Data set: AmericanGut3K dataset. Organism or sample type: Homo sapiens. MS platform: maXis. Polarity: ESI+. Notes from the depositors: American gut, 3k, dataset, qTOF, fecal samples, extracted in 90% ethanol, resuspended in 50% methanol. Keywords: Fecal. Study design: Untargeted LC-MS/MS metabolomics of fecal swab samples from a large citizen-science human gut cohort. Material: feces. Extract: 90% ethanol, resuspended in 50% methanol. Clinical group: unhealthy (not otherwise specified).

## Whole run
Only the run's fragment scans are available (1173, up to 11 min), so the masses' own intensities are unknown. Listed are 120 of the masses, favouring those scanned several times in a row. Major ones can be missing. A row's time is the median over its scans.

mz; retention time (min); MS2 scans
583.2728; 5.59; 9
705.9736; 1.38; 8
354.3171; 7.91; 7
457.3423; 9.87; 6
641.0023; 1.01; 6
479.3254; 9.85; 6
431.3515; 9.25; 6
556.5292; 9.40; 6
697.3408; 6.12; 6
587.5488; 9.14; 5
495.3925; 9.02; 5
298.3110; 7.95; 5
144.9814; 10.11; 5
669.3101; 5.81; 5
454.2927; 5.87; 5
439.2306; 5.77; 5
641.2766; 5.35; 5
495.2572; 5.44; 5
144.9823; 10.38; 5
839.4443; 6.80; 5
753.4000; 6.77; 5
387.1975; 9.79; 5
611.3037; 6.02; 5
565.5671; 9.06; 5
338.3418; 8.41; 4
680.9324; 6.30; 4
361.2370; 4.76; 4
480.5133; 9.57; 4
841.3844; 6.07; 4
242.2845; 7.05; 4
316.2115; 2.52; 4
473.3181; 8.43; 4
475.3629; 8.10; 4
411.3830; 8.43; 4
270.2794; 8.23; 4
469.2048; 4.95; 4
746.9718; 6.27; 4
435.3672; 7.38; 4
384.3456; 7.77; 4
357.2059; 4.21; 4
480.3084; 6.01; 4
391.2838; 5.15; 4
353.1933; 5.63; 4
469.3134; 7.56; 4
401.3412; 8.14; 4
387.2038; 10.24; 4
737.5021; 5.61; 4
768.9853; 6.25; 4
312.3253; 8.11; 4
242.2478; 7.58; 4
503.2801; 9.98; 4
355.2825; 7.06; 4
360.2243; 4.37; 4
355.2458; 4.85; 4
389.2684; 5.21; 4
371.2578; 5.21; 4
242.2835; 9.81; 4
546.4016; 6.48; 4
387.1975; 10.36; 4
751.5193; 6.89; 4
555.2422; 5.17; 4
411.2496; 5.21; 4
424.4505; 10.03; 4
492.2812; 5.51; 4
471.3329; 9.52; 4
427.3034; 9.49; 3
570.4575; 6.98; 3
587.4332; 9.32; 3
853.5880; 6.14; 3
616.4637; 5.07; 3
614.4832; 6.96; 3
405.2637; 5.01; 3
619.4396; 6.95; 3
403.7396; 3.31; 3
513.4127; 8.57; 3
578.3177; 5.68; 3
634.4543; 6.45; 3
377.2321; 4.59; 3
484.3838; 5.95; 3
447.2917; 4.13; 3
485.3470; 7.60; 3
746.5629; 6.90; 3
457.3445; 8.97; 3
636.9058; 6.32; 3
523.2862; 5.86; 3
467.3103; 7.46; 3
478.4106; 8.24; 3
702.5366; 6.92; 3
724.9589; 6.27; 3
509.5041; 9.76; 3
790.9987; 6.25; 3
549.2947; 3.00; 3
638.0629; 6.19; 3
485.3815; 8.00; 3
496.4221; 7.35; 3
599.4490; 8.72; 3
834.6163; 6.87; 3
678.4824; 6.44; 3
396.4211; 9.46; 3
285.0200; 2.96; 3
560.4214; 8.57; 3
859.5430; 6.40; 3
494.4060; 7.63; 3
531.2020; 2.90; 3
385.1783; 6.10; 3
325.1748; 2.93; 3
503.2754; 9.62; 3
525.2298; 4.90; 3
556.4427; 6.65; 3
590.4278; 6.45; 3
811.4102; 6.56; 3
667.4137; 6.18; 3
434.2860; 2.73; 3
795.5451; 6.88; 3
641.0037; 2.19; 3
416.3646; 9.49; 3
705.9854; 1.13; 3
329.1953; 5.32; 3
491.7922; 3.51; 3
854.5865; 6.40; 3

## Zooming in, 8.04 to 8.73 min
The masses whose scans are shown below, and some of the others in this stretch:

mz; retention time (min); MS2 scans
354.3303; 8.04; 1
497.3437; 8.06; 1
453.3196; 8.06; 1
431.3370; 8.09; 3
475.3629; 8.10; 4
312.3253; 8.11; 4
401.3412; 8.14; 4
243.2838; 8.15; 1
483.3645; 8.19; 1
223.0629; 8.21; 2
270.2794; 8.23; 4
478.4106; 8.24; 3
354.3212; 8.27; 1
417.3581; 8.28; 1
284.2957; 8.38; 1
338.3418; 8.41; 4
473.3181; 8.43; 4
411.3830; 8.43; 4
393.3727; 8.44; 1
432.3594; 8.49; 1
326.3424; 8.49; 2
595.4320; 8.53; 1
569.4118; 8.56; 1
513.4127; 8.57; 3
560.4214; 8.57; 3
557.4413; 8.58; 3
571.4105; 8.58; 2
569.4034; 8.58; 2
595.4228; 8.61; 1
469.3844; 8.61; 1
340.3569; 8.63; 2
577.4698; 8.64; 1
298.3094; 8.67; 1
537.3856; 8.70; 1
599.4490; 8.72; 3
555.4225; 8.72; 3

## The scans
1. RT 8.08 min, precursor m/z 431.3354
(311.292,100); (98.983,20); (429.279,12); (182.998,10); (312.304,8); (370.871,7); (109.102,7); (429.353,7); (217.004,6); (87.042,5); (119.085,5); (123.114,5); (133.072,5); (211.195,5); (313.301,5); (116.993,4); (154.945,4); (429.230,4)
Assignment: Ion formula probably C24H47O6+. A better scan would help confirm this.
Fragment ions:
- 311.292 = C20H39O2+
- 119.085 = C9H11+
- 109.102 = C8H13+

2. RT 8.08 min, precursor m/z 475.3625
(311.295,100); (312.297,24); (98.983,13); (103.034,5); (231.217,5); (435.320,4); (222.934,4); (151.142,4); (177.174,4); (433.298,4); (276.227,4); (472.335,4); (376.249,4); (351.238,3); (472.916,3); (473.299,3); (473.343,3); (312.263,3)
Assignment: [M+H]+ of C26H50O7; a weak lead is 2-[2-[2-(2-octadecanoyloxyethoxy)ethoxy]ethoxy]acetic acid, CCCCCCCCCCCCCCCCCC(=O)OCCOCCOCCOCC(=O)O or something close to it.
Fragment ions:
- 311.295 = C20H39O2+

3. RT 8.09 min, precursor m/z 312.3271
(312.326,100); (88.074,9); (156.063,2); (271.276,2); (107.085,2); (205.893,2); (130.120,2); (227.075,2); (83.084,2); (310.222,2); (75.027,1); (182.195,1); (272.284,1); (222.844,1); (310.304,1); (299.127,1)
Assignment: Composition C20H42NO+; not identified further. A better scan would help confirm this.

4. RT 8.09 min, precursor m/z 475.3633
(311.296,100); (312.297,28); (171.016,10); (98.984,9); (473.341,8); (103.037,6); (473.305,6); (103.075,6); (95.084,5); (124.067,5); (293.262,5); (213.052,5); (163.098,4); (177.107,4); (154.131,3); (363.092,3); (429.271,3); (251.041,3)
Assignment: Ion formula probably C26H51O7+. A better scan would help confirm this.

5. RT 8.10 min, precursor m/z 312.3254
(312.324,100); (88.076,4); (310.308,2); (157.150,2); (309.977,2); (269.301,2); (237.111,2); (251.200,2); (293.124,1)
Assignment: Ion formula probably C20H42NO+.

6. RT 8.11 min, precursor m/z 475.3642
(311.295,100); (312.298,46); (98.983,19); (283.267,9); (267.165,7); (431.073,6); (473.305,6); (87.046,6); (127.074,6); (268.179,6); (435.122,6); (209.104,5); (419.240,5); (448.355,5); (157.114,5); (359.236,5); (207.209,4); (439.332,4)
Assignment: Ion formula probably C26H51O7+. A better scan would help confirm this.
Fragment ions:
- 311.295 = C20H39O2+
- 127.074 = C7H11O2+

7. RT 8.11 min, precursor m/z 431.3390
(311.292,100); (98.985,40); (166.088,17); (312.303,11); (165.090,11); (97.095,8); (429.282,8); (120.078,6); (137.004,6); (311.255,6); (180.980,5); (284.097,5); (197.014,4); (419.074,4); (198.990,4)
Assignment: Composition C24H47O6+; not identified further. A better scan would help confirm this.

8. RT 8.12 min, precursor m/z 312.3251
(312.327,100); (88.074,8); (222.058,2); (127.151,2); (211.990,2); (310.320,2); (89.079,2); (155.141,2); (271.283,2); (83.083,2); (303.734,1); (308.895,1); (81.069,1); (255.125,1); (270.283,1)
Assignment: Ion formula probably C20H42NO+.

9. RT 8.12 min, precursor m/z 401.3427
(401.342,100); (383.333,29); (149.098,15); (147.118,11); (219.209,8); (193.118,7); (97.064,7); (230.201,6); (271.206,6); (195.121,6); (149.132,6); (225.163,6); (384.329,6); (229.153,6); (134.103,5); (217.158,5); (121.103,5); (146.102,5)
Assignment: Composition C27H45O2+; not identified further. A better scan would help confirm this.

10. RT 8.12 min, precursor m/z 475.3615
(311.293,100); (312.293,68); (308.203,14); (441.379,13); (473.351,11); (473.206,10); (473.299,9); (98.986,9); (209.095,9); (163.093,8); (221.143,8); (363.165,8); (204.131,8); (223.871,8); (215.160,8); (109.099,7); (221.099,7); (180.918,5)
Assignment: Ion formula probably C26H51O7+. A better scan would help confirm this.

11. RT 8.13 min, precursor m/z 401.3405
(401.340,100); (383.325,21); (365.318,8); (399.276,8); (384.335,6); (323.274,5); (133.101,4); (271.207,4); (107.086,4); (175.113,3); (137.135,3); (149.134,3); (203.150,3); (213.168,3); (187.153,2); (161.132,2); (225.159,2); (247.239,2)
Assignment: Composition C27H45O2+; not identified further.

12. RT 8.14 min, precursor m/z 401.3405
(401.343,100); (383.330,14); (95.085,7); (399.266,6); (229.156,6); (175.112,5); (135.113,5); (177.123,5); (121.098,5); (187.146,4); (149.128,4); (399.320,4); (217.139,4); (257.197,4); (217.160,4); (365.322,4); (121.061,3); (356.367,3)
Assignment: Composition C27H45O2+; not identified further.

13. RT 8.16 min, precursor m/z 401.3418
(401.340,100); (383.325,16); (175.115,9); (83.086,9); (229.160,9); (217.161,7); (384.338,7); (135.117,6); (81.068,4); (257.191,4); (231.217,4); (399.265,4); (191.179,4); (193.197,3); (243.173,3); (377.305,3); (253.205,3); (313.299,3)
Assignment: Composition C27H45O2+; not identified further.

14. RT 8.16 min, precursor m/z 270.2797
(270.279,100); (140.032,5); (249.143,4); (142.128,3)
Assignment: Ion formula probably C17H36NO+.

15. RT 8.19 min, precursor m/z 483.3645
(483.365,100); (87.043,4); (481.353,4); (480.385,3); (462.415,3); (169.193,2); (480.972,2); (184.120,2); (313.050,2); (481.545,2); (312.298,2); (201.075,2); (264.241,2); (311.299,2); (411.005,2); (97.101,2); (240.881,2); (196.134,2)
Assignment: Ion formula probably C26H52NaO6+. A better scan would help confirm this.

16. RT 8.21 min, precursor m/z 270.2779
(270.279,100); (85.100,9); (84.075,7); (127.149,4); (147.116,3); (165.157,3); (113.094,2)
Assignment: Composition C17H36NO+; not identified further. A better scan would help confirm this.

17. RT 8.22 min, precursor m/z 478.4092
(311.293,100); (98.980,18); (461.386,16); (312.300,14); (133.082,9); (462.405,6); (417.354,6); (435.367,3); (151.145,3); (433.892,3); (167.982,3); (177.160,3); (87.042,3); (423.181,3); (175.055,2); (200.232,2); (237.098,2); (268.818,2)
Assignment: Composition C26H56NO6+; not identified further. Much of the strong signal is not assigned to this ion.

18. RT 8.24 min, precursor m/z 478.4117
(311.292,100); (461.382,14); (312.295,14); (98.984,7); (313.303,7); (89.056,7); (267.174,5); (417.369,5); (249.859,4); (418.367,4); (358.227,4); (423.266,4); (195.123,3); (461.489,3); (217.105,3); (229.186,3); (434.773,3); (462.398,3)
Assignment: Composition C26H56NO6+; not identified further. Much of the strong signal is not assigned to this ion.

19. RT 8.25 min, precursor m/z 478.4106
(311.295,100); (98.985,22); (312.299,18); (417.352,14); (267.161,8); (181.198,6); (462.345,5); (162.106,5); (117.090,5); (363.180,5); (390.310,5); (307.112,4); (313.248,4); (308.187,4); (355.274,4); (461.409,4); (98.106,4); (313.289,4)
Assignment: Ion formula probably C26H56NO6+. Much of the strong signal is not assigned to this ion.

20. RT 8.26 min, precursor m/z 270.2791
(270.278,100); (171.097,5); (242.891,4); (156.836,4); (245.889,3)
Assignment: Ion formula probably C17H36NO+.

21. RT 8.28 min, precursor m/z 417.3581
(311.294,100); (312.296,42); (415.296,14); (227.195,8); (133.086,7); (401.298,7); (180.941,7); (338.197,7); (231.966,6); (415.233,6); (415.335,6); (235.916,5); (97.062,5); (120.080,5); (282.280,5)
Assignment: Ion C24H49O5+, likely [M+H]+ of C24H48O5; structure open. Likely class: Fatty Acyls. A better scan would help confirm this.
Structure candidates for C24H48O5 [M+H]+, most likely first:
- 2-[2-(2-hydroxyethoxy)ethoxy]ethyl octadecanoate, CCCCCCCCCCCCCCCCCC(=O)OCCOCCOCCO: 0.30
- 2-[2-(2-hydroxyethoxy)ethoxy]ethyl 16-methylheptadecanoate, CC(C)CCCCCCCCCCCCCCC(=O)OCCOCCOCCO: 0.17
- not listed: 0.53
Fragment ions:
- 311.294 = C20H39O2+

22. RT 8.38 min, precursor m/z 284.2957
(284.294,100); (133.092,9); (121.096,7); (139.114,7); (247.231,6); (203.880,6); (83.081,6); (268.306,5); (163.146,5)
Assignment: Ion formula probably C18H38NO+.

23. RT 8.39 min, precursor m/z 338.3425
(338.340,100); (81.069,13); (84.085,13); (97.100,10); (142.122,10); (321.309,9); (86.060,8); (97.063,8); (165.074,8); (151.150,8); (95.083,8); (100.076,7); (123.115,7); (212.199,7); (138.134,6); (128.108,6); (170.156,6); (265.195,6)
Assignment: Ion formula probably C22H44NO+.

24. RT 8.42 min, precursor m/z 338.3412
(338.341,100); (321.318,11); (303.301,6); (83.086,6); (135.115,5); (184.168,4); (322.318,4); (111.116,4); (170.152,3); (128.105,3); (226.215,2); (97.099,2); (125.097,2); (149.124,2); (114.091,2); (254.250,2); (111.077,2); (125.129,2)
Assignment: Composition C22H44NO+; not identified further. A better scan would help confirm this.

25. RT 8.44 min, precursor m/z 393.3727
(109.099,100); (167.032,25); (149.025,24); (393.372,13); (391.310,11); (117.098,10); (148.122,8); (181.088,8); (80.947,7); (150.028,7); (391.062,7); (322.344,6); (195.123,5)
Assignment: Ion formula probably C26H49O2+. A better scan would help confirm this. Much of the strong signal is not assigned to this ion.

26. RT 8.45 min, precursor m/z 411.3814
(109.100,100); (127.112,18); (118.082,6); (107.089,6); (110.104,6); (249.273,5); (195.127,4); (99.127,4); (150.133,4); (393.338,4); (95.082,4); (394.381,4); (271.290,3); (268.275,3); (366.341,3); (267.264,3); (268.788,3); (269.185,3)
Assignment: Composition C26H51O3+; not identified further. A better scan would help confirm this.
Structure candidates for C26H50O3 [M+H]+, most likely first:
- 4-(oxolan-2-yl)butan-2-yl octadecanoate, CCCCCCCCCCCCCCCCCC(=O)OC(C)CCC1CCCO1: 0.11
- octyl (Z,12R)-12-hydroxyoctadec-9-enoate, CCCCCCCCOC(=O)CCCCCCCC=CCC(O)CCCCCC: 0.03
- not listed: 0.86
Fragment ions:
- 127.112 = C8H15O+
- 109.100 = C8H13+

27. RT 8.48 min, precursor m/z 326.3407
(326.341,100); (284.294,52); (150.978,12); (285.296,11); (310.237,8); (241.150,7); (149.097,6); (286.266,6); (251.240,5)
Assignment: Ion formula probably C21H44NO+.
Structure candidates for C21H43NO [M+H]+, most likely first:
- N-propan-2-yloctadecanamide, CCCCCCCCCCCCCCCCCC(=O)NC(C)C: 0.13
- 16-methyl-N-propan-2-ylheptadecanamide, CC(C)CCCCCCCCCCCCCCC(=O)NC(C)C: 0.06
- not listed: 0.81
Fragment ions:
- 326.341 = C21H44NO+ (precursor)
- 284.294 = C18H38NO+ (loss of C3H6)

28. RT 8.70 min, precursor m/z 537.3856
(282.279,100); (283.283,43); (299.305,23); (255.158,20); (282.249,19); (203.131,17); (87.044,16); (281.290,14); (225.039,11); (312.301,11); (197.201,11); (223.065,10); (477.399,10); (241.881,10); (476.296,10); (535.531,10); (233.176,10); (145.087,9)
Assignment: Small ions: 87.044 C4H7O2+.

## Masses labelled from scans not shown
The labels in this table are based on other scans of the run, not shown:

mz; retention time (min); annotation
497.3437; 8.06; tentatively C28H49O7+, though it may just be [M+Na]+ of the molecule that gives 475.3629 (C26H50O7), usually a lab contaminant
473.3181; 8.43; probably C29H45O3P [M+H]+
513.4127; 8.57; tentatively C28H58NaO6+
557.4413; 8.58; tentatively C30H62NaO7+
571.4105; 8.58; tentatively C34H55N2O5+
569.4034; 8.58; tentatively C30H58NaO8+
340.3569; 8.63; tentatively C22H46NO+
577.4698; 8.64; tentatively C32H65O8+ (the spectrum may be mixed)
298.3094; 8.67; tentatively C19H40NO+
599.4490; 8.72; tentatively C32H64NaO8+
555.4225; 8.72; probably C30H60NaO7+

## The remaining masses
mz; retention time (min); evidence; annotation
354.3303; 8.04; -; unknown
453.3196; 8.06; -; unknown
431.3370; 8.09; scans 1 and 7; tentatively C24H47O6+
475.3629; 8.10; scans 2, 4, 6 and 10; tentatively 2-[2-[2-(2-octadecanoyloxyethoxy)ethoxy]ethoxy]acetic acid or an isomer, C26H50O7 [M+H]+, usually a lab contaminant
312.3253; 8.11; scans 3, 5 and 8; probably C20H42NO+
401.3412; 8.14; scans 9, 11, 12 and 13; probably C27H45O2+
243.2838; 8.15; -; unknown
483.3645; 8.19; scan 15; tentatively C26H52NaO6+
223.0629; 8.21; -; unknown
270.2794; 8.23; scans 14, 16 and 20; tentatively C17H36NO+
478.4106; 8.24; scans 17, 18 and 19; probably C26H56NO6+ (the spectrum may be mixed)
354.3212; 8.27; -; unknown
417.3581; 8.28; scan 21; probably C24H48O5 [M+H]+
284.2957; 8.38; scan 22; tentatively C18H38NO+
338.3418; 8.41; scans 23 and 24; tentatively C22H44NO+
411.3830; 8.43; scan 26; probably C26H51O3+
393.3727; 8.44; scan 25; tentatively C26H49O2+ (the spectrum may be mixed)
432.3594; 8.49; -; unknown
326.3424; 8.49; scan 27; tentatively C21H44NO+
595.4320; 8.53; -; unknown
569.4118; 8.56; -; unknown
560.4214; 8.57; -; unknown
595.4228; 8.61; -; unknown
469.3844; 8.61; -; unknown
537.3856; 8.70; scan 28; unknown